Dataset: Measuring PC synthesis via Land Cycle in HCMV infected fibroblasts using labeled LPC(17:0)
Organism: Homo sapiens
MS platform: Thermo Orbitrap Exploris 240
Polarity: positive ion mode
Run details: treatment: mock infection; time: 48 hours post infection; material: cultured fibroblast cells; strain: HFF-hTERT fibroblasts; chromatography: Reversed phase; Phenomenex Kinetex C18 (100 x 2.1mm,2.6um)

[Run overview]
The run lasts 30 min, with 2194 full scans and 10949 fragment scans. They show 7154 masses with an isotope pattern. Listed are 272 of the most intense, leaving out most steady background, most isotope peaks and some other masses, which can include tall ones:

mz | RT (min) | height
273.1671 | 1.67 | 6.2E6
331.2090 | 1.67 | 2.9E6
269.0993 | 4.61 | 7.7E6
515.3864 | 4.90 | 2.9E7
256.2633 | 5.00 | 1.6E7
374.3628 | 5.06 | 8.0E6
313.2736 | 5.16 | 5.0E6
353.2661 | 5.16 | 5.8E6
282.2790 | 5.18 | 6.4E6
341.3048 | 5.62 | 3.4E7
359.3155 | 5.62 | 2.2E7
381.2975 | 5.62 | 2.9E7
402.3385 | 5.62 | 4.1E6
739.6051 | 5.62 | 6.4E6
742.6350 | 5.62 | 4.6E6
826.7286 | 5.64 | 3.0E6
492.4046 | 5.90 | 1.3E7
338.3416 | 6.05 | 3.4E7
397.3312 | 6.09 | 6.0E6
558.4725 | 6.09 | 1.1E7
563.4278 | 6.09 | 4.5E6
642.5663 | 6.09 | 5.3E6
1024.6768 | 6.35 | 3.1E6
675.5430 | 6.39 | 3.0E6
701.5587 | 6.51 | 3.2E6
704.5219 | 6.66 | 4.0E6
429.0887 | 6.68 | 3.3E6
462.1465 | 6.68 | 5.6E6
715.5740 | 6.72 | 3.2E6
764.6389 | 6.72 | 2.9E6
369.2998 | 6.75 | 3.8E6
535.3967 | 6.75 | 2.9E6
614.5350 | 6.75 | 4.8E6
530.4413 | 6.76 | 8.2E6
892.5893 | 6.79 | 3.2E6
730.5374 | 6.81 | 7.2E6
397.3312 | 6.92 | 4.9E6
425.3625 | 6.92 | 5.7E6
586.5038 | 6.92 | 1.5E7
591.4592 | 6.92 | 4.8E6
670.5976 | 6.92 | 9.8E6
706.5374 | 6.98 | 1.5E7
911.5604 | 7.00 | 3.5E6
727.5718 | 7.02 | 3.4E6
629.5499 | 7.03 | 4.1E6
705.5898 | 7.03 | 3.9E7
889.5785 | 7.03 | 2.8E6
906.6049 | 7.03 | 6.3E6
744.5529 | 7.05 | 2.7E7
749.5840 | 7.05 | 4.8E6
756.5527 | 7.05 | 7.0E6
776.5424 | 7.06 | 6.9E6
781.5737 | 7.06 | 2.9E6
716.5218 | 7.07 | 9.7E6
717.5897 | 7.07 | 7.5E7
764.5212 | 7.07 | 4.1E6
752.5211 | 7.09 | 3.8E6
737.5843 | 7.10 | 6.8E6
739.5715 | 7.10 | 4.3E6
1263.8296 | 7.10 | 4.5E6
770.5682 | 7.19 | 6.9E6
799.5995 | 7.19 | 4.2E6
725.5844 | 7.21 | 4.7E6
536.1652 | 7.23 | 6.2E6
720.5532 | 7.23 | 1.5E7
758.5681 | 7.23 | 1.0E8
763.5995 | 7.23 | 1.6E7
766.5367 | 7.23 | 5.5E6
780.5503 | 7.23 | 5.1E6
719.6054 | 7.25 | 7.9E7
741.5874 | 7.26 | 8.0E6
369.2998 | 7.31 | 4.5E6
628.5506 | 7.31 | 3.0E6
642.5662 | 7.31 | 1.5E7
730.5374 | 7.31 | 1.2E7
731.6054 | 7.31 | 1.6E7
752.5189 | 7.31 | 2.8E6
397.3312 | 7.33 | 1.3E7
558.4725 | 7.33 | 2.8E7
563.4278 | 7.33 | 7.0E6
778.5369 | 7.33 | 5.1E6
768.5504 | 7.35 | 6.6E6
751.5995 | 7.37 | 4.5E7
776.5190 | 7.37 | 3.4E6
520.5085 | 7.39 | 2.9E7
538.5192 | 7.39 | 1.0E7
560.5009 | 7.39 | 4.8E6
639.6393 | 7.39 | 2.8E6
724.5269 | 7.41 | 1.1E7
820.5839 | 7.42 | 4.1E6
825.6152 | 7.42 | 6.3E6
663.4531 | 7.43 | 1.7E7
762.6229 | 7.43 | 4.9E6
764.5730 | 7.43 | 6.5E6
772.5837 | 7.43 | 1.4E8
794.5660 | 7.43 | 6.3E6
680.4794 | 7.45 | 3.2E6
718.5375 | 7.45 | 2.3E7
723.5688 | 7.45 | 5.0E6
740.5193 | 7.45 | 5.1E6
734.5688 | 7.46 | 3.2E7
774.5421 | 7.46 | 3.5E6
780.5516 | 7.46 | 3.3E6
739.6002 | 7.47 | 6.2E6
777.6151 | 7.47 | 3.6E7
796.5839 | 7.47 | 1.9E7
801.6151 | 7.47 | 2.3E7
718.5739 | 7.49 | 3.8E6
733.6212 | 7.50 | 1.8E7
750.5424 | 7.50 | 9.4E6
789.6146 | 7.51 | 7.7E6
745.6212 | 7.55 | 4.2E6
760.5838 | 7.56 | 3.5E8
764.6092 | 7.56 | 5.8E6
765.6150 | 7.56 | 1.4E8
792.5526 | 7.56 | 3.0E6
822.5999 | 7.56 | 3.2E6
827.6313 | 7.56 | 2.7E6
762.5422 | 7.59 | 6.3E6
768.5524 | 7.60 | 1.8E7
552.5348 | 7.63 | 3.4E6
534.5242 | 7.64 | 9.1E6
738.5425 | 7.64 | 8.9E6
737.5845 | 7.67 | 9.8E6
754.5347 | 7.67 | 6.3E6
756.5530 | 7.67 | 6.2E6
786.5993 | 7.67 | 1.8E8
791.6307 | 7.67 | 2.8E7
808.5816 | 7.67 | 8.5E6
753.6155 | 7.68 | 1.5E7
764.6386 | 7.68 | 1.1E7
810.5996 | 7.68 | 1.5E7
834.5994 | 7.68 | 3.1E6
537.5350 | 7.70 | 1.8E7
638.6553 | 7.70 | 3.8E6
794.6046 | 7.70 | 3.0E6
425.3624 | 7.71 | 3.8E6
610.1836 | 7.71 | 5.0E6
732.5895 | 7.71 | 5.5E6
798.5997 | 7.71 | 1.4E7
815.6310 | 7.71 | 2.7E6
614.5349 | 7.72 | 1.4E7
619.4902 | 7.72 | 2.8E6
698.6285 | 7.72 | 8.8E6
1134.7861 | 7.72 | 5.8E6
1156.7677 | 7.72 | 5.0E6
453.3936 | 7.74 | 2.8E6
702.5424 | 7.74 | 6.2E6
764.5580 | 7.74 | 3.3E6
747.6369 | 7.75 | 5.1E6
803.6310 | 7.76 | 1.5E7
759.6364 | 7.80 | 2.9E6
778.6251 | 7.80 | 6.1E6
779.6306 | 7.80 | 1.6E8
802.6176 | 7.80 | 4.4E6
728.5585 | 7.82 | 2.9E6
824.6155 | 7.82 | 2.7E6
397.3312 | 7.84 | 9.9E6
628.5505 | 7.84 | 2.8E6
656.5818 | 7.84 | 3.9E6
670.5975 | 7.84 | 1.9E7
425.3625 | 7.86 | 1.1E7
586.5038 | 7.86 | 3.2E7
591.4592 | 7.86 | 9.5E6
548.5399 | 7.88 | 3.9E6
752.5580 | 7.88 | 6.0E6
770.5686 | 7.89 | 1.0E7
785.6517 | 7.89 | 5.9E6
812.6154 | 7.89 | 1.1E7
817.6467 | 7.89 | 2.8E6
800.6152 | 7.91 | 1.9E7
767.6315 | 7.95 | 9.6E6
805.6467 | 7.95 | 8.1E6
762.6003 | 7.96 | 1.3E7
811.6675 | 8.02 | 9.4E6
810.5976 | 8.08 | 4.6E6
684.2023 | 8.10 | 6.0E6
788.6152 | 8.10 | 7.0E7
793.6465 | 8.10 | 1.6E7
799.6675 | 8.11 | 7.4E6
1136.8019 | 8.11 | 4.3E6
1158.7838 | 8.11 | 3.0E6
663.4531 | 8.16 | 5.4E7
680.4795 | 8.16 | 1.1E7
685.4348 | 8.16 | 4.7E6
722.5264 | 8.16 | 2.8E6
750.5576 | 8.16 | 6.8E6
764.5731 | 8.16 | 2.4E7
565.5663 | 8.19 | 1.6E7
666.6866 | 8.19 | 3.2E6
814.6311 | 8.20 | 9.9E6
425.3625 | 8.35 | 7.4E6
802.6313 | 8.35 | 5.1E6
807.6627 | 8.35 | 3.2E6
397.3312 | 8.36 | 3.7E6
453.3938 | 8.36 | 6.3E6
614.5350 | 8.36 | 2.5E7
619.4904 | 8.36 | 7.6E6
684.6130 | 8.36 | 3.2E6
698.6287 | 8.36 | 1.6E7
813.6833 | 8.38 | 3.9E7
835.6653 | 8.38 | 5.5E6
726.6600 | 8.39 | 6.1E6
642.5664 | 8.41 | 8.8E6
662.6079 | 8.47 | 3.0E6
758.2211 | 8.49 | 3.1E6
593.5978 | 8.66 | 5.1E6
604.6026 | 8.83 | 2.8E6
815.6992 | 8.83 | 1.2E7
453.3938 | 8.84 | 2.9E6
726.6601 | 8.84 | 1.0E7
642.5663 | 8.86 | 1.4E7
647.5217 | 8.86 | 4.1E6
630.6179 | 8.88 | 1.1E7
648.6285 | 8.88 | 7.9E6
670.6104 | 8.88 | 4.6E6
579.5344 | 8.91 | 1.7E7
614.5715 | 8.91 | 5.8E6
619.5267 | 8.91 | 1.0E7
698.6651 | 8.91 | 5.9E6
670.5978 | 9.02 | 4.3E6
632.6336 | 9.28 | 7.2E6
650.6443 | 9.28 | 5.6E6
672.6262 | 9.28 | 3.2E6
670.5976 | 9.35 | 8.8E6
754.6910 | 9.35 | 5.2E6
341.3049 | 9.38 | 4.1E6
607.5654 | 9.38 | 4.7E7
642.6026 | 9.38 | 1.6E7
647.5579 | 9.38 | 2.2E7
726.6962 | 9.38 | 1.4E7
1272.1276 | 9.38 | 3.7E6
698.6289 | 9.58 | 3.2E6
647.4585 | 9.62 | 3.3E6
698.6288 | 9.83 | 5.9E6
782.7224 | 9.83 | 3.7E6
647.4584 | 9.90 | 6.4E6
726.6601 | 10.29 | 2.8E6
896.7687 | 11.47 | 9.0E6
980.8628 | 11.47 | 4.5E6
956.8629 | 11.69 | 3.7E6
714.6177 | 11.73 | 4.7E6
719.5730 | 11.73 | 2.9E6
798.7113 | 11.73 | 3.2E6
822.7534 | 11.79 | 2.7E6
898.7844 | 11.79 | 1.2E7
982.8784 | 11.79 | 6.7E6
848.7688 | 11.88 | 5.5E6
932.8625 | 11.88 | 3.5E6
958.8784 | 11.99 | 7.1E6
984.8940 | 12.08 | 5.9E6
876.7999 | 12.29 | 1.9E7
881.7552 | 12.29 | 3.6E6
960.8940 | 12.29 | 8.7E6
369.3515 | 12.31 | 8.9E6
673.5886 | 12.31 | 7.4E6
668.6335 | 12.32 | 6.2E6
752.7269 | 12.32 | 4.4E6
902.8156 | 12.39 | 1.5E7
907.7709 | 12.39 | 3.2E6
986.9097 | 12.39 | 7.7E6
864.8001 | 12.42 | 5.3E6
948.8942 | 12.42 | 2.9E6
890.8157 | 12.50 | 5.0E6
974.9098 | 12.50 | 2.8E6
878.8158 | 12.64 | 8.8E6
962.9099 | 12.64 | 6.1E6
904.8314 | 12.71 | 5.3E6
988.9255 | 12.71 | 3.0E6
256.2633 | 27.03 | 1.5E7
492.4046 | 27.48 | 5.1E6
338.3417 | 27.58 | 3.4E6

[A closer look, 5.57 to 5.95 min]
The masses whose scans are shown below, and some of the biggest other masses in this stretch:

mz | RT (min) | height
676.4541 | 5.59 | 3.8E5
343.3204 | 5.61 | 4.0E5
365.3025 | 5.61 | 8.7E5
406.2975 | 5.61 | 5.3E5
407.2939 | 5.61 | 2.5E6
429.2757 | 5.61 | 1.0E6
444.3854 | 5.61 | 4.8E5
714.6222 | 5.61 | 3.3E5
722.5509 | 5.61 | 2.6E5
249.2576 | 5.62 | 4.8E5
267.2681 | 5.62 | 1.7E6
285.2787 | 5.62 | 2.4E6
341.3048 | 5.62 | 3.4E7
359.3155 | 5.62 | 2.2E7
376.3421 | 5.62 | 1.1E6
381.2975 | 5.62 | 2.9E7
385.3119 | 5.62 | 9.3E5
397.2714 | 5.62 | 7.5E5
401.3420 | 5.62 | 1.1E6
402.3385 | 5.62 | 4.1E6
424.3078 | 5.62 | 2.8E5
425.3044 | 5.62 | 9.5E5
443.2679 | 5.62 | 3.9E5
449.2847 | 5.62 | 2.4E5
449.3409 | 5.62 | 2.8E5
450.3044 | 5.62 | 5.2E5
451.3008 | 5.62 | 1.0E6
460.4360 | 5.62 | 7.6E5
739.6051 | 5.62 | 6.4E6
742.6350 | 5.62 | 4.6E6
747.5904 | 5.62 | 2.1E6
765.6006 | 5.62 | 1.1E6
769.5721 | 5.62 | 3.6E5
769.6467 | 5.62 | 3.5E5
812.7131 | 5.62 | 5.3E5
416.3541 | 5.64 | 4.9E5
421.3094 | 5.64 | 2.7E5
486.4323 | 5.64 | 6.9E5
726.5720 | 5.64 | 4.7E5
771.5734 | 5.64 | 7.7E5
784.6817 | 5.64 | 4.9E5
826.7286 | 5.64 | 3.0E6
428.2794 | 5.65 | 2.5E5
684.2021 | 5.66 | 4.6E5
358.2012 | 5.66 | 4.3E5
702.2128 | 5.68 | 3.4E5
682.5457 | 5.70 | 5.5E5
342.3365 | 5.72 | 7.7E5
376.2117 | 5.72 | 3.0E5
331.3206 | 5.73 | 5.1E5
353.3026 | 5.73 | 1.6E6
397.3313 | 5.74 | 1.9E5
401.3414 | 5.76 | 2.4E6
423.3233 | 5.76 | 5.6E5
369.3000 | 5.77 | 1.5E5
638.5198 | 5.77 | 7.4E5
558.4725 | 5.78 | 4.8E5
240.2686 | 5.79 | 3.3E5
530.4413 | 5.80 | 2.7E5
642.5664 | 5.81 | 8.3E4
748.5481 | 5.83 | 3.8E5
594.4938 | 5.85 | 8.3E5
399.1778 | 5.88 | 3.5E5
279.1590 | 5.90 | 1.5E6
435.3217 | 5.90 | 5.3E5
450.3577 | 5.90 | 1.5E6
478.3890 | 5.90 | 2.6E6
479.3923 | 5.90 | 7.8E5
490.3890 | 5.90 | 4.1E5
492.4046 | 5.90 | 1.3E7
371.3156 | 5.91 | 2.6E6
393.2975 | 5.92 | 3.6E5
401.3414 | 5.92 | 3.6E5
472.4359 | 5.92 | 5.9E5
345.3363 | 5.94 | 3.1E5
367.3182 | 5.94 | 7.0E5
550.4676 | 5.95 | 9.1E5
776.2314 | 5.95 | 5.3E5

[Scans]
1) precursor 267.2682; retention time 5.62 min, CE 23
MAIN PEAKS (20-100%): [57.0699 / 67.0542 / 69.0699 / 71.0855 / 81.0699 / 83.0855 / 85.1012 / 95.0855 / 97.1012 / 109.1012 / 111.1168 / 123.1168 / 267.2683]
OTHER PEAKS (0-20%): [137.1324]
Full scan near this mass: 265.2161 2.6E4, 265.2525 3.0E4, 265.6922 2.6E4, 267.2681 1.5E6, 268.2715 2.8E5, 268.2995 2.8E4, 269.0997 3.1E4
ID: The ion is C18H35O+. Confidence 1.00.
Assigned peaks:
57.0699: C4H9+
67.0542: C5H7+
69.0699: C5H9+
71.0855: C5H11+
81.0699: C6H9+
83.0855: C6H11+
85.1012: C6H13+
95.0855: C7H11+
97.1012: C7H13+
109.1012: C8H13+
111.1168: C8H15+
123.1168: C9H15+
137.1324: C10H17+
267.2683: C18H35O+ precursor

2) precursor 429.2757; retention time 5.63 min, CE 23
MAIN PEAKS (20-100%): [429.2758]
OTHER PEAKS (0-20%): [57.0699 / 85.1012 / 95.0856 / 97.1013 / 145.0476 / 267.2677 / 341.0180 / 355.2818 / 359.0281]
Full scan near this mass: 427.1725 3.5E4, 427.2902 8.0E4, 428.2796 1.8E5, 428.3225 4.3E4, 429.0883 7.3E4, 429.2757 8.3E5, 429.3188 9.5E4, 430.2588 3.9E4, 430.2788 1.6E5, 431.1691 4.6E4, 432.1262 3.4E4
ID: Likely siloxane background ion. Confidence 0.95.

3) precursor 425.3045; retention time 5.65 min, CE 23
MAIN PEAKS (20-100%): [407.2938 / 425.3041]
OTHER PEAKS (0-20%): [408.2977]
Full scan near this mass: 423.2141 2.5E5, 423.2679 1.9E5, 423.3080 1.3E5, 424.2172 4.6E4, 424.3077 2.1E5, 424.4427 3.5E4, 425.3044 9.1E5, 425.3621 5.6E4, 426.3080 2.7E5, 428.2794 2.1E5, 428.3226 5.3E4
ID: Best ion formula, uncertain: C28H41O3+. This scan alone may not settle the call. Confidence 0.74.
Structure candidates for C28H40O3 [M+H]+, most likely first:
9alpha,11alpha-dihydroxyergosta-4,6,8(14),22-tetraen-3-one, CC(C)C(C)C=CC(C)C1CCC2=C3C=CC4=CC(=O)CCC4(C)C3(O)C(O)CC21C, p=9%
9alpha,15alpha-dihydroxyergosta-4,6,8(14),22-tetraene-3-one, CC(C)C(C)C=CC(C)C1CC(O)C2=C3C=CC4=CC(=O)CCC4(C)C3(O)CCC21C, p=3%
something else, p=88%
Assigned peaks:
407.2938: C28H39O2+ (loss of H2O)
425.3041: C28H41O3+ precursor

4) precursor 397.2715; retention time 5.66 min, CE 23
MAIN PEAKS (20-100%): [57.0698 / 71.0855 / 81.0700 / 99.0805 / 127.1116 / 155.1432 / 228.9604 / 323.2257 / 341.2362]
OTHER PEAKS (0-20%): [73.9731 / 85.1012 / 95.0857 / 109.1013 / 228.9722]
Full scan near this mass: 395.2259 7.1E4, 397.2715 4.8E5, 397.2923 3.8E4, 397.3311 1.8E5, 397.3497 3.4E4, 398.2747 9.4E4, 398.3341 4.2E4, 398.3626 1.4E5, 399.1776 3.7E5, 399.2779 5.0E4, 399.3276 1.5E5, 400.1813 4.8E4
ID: Best ion formula, uncertain: C21H42KO4+. This ion alone may not settle the call. Confidence 0.71.
Assigned peaks:
57.0698: C4H9+
71.0855: C5H11+
81.0700: C6H9+
85.1012: C6H13+
95.0857: C7H11+
99.0805: C6H11O+
109.1013: C8H13+
127.1116: C8H15O+
155.1432: C10H19O+

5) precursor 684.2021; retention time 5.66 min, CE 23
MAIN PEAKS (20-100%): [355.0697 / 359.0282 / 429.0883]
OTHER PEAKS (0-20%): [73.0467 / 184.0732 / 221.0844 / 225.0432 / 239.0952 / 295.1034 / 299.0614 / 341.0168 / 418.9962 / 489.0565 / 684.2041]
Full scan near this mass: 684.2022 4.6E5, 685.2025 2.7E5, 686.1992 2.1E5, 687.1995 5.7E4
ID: Likely siloxane background ion. Confidence 0.95.

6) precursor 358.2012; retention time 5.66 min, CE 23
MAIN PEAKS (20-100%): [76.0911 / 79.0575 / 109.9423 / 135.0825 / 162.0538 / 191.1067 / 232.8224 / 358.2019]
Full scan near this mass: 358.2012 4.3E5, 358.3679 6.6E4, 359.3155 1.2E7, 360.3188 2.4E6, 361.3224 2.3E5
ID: Tentatively Bisphenol A diglycidyl ether, CC(C)(c1ccc(OCC2CO2)cc1)c1ccc(OCC2CO2)cc1 (C21H24O4, [M+NH4]+).

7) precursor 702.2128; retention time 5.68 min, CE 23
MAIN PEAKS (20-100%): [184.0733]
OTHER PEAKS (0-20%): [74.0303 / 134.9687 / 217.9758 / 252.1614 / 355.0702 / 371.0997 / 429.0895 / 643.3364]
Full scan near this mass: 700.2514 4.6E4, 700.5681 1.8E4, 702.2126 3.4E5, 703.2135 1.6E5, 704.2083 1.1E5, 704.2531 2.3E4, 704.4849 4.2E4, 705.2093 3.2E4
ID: Tentative formulas, best first: C28H42NNaO16P+, score 0.34.

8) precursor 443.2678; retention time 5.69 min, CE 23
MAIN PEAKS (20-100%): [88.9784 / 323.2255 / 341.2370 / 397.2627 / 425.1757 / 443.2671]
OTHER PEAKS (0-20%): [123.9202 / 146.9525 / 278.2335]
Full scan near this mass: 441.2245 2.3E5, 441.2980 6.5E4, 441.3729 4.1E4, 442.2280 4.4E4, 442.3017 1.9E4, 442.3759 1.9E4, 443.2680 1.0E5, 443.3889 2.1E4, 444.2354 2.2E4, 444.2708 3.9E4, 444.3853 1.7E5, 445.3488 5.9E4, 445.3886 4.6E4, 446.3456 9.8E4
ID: Mass differences fit CH2O2 to 397.2627. Tentative formulas, best first: C20H45O6P2+, score 0.27.

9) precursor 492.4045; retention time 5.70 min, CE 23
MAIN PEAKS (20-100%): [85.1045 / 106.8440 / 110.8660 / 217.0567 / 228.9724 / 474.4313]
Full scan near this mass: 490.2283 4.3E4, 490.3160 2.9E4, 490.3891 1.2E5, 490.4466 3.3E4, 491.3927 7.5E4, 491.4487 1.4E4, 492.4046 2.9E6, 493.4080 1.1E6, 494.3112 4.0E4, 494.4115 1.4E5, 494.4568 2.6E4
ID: Best ion formula, uncertain: C30H54NO4+. This scan alone may not settle the call. Much of the strong signal is not assigned to this ion.

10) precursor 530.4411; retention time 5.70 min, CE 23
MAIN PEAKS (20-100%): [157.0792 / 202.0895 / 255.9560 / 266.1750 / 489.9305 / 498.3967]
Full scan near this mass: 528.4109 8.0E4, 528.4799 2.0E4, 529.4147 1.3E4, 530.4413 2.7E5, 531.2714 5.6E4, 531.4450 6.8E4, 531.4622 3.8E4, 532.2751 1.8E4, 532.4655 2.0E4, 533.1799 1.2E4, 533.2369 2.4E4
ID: The ion is C30H60NO6+. This scan alone may not settle the call. Much of the strong signal is not assigned to this ion.

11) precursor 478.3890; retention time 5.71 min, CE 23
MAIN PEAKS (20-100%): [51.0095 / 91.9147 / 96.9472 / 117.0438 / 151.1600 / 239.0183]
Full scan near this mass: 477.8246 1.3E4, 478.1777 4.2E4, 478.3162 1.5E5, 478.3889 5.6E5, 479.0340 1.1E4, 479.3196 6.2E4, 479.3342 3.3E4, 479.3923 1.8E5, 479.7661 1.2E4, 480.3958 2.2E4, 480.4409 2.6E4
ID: The ion is C29H52NO4+. This scan alone may not settle the call. Much of the strong signal is not assigned to this ion.

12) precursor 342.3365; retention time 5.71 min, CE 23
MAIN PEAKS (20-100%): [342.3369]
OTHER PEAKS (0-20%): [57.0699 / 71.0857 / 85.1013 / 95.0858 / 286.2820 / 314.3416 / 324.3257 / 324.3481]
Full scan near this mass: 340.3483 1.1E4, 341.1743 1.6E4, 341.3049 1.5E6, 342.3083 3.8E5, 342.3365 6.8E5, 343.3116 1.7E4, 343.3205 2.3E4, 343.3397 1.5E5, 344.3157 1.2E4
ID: Likely formula C21H43NO2 ([M+H]+, ion C21H44NO2+). Confidence 0.88.
Assigned peaks:
57.0699: C4H9+
71.0857: C5H11+
95.0858: C7H11+
314.3416: C20H44NO+ (loss of CO)
324.3257: C21H42NO+ (loss of H2O)
342.3369: C21H44NO2+ precursor

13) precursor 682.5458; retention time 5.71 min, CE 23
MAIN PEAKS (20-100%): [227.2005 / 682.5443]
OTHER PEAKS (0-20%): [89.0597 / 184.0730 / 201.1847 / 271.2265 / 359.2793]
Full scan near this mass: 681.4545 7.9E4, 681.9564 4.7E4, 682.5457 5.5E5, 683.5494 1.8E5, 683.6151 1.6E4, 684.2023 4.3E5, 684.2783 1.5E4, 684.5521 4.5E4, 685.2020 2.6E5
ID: Tentative formulas, best first: C36H76NO10+, score 0.88.

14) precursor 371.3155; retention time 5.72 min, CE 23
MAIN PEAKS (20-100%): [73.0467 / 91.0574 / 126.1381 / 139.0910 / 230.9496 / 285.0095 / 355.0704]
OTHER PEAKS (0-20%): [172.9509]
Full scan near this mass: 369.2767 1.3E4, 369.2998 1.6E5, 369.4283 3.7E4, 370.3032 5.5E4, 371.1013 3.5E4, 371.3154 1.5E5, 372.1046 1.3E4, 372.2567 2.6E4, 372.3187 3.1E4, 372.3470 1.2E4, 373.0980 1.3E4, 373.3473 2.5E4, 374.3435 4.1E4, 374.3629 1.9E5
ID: Likely siloxane background ion. Confidence 0.95.

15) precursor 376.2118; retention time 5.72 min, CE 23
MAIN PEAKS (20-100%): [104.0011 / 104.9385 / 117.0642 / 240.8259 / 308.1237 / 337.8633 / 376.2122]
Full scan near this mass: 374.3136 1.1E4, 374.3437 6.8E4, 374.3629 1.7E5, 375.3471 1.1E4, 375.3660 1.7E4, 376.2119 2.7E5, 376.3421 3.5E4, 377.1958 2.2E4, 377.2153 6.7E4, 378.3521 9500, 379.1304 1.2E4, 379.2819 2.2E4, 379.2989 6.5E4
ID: Best ion formula, uncertain: C21H30NO5+. This ion alone may not settle the call.

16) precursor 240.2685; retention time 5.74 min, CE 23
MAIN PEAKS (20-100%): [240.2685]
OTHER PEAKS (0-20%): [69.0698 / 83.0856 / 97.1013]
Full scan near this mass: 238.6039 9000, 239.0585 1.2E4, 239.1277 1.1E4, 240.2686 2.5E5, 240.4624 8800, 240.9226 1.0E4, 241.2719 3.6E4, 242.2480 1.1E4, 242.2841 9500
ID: The ion is C16H34N+. Confidence 1.00.
Assigned peaks:
69.0698: C5H9+
83.0856: C6H11+
97.1013: C7H13+
240.2685: C16H34N+ precursor

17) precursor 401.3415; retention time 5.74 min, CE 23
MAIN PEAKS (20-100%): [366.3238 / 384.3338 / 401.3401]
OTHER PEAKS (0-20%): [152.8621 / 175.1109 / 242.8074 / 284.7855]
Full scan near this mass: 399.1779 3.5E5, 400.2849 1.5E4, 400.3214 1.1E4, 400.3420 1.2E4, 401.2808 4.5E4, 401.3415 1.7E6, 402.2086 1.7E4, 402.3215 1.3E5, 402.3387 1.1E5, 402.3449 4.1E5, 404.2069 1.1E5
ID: The ion is C27H45O2+. This scan alone may not settle the call. Much of the strong signal is not assigned to this ion.

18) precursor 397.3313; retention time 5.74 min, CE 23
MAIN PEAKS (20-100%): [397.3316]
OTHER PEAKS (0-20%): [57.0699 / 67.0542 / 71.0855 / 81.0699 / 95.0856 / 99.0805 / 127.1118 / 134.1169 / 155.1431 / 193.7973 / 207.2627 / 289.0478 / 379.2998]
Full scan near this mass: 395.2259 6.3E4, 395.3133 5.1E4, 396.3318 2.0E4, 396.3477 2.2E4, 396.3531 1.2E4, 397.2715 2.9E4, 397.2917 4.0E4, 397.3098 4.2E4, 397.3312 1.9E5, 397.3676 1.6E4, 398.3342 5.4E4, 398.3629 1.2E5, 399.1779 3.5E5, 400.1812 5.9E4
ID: The ion is C24H45O4+. Confidence 0.99.
Structure candidates for C24H46O5 [M+H-H2O]+, most likely first:
[2-(hydroxymethyl)-2-(octanoyloxymethyl)butyl] decanoate, CCCCCCCCCC(=O)OCC(CC)(CO)COC(=O)CCCCCCC, p=18%
something else, p=82%
Assigned peaks:
57.0699: C4H9+
67.0542: C5H7+
71.0855: C5H11+
81.0699: C6H9+
95.0856: C7H11+
99.0805: C6H11O+
127.1118: C8H15O+
155.1431: C10H19O+
397.3316: C24H45O4+ precursor

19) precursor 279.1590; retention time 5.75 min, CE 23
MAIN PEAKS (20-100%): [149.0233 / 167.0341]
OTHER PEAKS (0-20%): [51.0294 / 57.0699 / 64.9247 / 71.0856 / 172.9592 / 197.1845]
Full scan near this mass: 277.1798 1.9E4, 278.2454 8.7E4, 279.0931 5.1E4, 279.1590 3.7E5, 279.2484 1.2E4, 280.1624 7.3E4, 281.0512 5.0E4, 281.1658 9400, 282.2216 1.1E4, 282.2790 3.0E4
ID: [M+H]+ of C16H22O4; a weak lead is MEHP, CCCCC(CC)COC(=O)c1ccccc1C(=O)O or something close to it. Confidence 0.66. Likely class: Benzene and substituted derivatives.
Structure candidates for C16H22O4 [M+H]+, most likely first:
MEHP, CCCCC(CC)COC(=O)c1ccccc1C(=O)O, p=33%
Octyl hydrogen phthalate, CCCCCCCCOC(=O)c1ccccc1C(=O)O, p=4%
something else, p=63%
Assigned peaks:
57.0699: C4H9+
71.0856: C5H11+
149.0233: C8H5O3+
167.0341: C8H7O4+

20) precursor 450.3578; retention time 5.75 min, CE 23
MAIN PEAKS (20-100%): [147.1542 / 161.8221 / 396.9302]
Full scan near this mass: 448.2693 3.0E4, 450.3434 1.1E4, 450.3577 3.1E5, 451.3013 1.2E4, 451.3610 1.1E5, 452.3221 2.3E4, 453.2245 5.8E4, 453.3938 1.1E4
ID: Best ion formula, uncertain: C27H48NO4+. This scan alone may not settle the call. Much of the strong signal is not assigned to this ion.

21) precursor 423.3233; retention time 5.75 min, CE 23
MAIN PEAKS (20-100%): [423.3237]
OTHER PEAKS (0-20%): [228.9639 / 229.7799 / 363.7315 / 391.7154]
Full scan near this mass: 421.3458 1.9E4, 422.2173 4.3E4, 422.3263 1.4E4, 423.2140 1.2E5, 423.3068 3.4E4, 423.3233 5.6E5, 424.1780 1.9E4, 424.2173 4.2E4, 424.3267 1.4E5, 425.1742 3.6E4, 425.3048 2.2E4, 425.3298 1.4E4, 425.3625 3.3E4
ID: Best ion formula, uncertain: C27H44NaO2+. This ion alone may not settle the call.

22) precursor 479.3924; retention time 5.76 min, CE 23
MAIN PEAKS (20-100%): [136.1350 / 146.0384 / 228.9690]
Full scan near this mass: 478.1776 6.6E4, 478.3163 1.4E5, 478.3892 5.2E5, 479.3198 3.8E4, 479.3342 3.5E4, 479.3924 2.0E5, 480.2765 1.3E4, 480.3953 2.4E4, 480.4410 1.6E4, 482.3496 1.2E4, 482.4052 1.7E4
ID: Best ion formula, uncertain: C29H52NO4+. The selected precursor is its M+1 isotope peak.

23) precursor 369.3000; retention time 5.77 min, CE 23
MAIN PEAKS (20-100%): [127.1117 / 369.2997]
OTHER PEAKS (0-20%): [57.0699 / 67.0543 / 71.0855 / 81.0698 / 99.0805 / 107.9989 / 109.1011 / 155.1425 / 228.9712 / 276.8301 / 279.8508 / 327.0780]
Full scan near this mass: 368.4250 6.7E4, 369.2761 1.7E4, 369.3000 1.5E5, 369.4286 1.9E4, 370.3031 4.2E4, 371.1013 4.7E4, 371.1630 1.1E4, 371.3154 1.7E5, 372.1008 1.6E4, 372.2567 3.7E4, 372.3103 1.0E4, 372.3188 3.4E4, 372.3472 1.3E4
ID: Best ion formula, uncertain: C22H41O4+.
Assigned peaks:
57.0699: C4H9+
67.0543: C5H7+
71.0855: C5H11+
81.0698: C6H9+
99.0805: C6H11O+
109.1011: C8H13+
127.1117: C8H15O+
155.1425: C10H19O+
369.2997: C22H41O4+ precursor

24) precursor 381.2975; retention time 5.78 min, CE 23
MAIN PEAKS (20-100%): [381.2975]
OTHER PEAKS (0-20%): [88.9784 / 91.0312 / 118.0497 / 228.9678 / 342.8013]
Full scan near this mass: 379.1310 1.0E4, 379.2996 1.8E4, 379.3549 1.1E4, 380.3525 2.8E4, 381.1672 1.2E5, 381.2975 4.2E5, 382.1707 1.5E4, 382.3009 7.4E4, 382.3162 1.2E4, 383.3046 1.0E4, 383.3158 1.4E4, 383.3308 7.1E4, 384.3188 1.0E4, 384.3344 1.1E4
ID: Elutes with scan 4, and the two masses fit one molecule, C21H42O4, as [M+K]+ there and [M+Na]+ here. So this ion is probably C21H42NaO4+.

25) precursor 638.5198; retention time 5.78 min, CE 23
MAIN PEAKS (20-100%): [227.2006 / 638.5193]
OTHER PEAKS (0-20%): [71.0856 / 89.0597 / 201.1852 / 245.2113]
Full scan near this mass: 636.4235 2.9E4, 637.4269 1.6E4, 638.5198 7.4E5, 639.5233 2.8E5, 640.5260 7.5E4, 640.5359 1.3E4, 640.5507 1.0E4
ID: Best ion formula, uncertain: C34H72NO9+. Confidence 0.56.
Assigned peaks:
227.2006: C14H27O2+
638.5193: C34H72NO9+ precursor

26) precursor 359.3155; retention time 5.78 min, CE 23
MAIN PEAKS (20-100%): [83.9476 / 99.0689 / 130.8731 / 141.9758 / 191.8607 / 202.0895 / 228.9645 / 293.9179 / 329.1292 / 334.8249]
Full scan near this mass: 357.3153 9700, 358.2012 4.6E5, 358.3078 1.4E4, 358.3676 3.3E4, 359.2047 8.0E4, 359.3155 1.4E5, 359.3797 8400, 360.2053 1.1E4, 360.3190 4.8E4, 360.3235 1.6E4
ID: Elutes with scan 4, and together they fit one molecule, C21H42O4, as [M+K]+ there and [M+H]+ here. So this ion is probably C21H43O4+.

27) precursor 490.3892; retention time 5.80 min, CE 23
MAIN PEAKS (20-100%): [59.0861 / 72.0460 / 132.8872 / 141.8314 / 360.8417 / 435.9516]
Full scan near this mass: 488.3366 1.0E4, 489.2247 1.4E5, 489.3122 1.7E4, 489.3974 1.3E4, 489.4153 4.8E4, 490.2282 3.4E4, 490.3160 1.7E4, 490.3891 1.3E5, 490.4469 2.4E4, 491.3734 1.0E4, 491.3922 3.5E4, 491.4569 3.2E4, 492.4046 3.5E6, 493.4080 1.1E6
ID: Best ion formula, uncertain: C30H52NO4+.

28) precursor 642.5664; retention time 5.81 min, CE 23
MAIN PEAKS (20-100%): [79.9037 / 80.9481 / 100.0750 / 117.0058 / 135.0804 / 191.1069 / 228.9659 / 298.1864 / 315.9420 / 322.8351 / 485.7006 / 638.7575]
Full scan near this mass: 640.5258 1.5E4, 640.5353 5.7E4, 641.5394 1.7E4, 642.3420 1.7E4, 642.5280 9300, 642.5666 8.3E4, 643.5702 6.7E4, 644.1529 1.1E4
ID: Best ion formula, uncertain: C38H76NO6+. This scan alone may not settle the call. Much of the strong signal is not assigned to this ion.

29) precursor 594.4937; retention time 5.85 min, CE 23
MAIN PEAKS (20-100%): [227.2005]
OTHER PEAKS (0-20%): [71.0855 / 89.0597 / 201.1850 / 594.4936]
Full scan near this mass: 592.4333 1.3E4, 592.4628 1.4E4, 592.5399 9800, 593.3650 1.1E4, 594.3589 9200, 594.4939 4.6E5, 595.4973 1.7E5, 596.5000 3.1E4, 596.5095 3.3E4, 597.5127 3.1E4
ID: Ion C32H68NO8+; neutral C32H64O8, RDBE 1; structure open.
Assigned peaks:
227.2005: C14H27O2+
594.4936: C32H68NO8+ precursor

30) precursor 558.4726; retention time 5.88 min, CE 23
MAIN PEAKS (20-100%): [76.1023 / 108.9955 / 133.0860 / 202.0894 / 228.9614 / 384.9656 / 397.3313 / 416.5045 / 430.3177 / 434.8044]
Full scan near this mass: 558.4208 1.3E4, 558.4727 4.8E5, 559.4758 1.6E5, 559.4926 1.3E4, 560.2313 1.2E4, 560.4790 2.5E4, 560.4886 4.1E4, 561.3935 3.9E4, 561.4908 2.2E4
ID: The ion is C32H64NO6+. This scan alone may not settle the call. Much of the strong signal is not assigned to this ion.

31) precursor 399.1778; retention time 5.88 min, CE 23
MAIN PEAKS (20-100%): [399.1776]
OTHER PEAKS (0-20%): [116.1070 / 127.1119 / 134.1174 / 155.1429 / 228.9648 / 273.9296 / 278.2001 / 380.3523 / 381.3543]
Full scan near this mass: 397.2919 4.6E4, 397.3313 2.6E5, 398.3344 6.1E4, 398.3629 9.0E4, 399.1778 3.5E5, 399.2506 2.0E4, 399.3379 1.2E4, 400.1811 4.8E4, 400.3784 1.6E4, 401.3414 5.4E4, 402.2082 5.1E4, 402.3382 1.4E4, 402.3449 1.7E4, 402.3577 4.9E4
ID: Unknown.

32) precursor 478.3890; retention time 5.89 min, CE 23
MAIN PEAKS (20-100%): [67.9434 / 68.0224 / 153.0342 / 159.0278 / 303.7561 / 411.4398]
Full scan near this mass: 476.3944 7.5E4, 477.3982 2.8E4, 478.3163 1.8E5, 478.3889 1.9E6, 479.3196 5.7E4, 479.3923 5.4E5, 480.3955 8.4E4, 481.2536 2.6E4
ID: Best ion formula, uncertain: C29H52NO4+. This scan alone may not settle the call. Much of the strong signal is not assigned to this ion.

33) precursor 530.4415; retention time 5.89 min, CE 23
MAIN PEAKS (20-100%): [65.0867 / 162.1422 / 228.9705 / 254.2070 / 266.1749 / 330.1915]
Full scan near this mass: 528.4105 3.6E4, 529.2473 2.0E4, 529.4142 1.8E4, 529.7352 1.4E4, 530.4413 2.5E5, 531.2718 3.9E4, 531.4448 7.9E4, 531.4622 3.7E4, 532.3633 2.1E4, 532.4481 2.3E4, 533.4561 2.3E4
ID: Best ion formula, uncertain: C30H60NO6+. This scan alone may not settle the call. Much of the strong signal is not assigned to this ion.

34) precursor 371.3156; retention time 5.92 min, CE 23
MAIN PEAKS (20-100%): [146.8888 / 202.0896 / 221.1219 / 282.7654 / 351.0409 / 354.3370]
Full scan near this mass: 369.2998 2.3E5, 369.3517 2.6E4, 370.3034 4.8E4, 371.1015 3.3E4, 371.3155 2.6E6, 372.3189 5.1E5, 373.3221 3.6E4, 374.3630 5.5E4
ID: Best ion formula, uncertain: C22H43O4+. This scan alone may not settle the call. Much of the strong signal is not assigned to this ion.

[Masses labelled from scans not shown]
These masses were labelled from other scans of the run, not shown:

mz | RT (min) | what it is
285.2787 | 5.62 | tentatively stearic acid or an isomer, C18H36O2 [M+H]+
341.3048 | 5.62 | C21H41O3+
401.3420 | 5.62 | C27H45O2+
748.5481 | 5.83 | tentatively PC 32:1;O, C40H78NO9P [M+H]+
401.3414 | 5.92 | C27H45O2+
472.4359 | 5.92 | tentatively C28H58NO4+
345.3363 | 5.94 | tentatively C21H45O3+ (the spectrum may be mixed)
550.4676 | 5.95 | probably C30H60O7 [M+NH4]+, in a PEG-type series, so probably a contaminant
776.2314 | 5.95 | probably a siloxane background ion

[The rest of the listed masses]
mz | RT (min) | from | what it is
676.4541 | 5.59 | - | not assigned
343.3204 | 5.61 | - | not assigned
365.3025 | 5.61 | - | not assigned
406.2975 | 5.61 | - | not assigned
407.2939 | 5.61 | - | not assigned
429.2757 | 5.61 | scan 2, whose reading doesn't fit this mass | not assigned
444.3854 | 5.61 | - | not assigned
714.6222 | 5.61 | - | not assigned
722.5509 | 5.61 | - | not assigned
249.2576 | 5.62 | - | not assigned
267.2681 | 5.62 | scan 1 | C18H35O+
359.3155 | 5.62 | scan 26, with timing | probably [M+H]+ of the molecule that gives 381.2975 (tentatively C21H42O4)
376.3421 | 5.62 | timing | probably [M+NH4]+ of the molecule that gives 381.2975 (tentatively C21H42O4)
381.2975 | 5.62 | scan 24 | tentatively C21H42NaO4+, which with 359.3155, 376.3421, 397.2714 and 739.6051 fits [M+Na]+ of C21H42O4
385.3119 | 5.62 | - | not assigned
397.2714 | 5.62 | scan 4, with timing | probably [M+K]+ of the molecule that gives 381.2975 (tentatively C21H42O4)
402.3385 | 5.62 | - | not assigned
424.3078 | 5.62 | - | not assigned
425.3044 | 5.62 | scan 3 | tentatively C28H41O3+
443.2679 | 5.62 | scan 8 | not assigned
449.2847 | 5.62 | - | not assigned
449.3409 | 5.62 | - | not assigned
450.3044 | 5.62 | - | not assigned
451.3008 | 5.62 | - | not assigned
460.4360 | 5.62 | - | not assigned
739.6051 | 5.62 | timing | probably [2M+Na]+ of the molecule that gives 381.2975 (tentatively C21H42O4)
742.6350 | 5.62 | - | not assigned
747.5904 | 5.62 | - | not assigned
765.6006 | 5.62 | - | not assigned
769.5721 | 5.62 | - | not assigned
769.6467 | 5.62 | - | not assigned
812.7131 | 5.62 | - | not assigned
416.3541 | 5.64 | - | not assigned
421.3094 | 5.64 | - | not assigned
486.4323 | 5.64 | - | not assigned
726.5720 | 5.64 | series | likely a PEG-type polymer or detergent, one of a series 44.026 Da apart in neutral mass
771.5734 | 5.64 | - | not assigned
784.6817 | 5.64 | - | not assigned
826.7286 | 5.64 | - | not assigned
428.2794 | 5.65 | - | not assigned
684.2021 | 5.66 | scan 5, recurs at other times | probably a siloxane background ion (perhaps background, or a peak's tail)
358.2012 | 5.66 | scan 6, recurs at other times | tentatively Bisphenol A diglycidyl ether, C21H24O4 [M+NH4]+, usually a lab contaminant (perhaps background, or a peak's tail)
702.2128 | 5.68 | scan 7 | not assigned
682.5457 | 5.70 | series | likely a PEG-type polymer or detergent, one of a series 44.026 Da apart in neutral mass
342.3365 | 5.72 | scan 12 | probably C21H43NO2 [M+H]+
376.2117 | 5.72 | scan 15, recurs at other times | tentatively C21H30NO5+ (perhaps background, or a peak's tail)
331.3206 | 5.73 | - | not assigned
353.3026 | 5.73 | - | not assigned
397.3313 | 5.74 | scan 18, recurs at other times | C24H45O4+ (perhaps background, or a peak's tail)
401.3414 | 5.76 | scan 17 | probably C27H45O2+ (the spectrum may be mixed)
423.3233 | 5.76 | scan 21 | tentatively C27H44NaO2+
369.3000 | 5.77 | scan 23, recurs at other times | tentatively C22H41O4+ (perhaps background, or a peak's tail)
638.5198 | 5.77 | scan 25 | tentatively C34H72NO9+, in a PEG-type series, so probably a contaminant
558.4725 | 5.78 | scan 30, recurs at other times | probably C32H64NO6+ (the spectrum may be mixed) (perhaps background, or a peak's tail)
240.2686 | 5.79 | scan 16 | C16H34N+
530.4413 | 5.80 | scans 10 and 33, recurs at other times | probably C30H60NO6+ (the spectrum may be mixed) (perhaps background, or a peak's tail)
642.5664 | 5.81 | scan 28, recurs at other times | tentatively C38H76NO6+ (the spectrum may be mixed) (perhaps background, or a peak's tail)
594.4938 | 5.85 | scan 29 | C32H68NO8+, in a PEG-type series, so probably a contaminant
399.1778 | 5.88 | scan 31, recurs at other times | not assigned (perhaps background, or a peak's tail)
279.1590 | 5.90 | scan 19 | tentatively MEHP or an isomer, C16H22O4 [M+H]+, usually a lab contaminant
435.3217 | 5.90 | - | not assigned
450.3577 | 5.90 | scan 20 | tentatively C27H48NO4+ (the spectrum may be mixed)
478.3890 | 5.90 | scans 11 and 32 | probably C29H52NO4+ (the spectrum may be mixed)
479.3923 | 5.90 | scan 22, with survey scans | probably an isotope peak of 478.3890
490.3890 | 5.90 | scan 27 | tentatively C30H52NO4+
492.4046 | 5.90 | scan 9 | tentatively C30H54NO4+ (the spectrum may be mixed)
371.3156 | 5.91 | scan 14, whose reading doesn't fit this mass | not assigned
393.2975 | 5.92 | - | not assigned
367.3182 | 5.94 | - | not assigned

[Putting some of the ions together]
- At 5.62 min, 5 masses probably come from one molecule, C21H42O4: 381.2975 [M+Na]+, 359.3155 [M+H]+, 376.3421 [M+NH4]+, 397.2714 [M+K]+ and 739.6051 [2M+Na]+.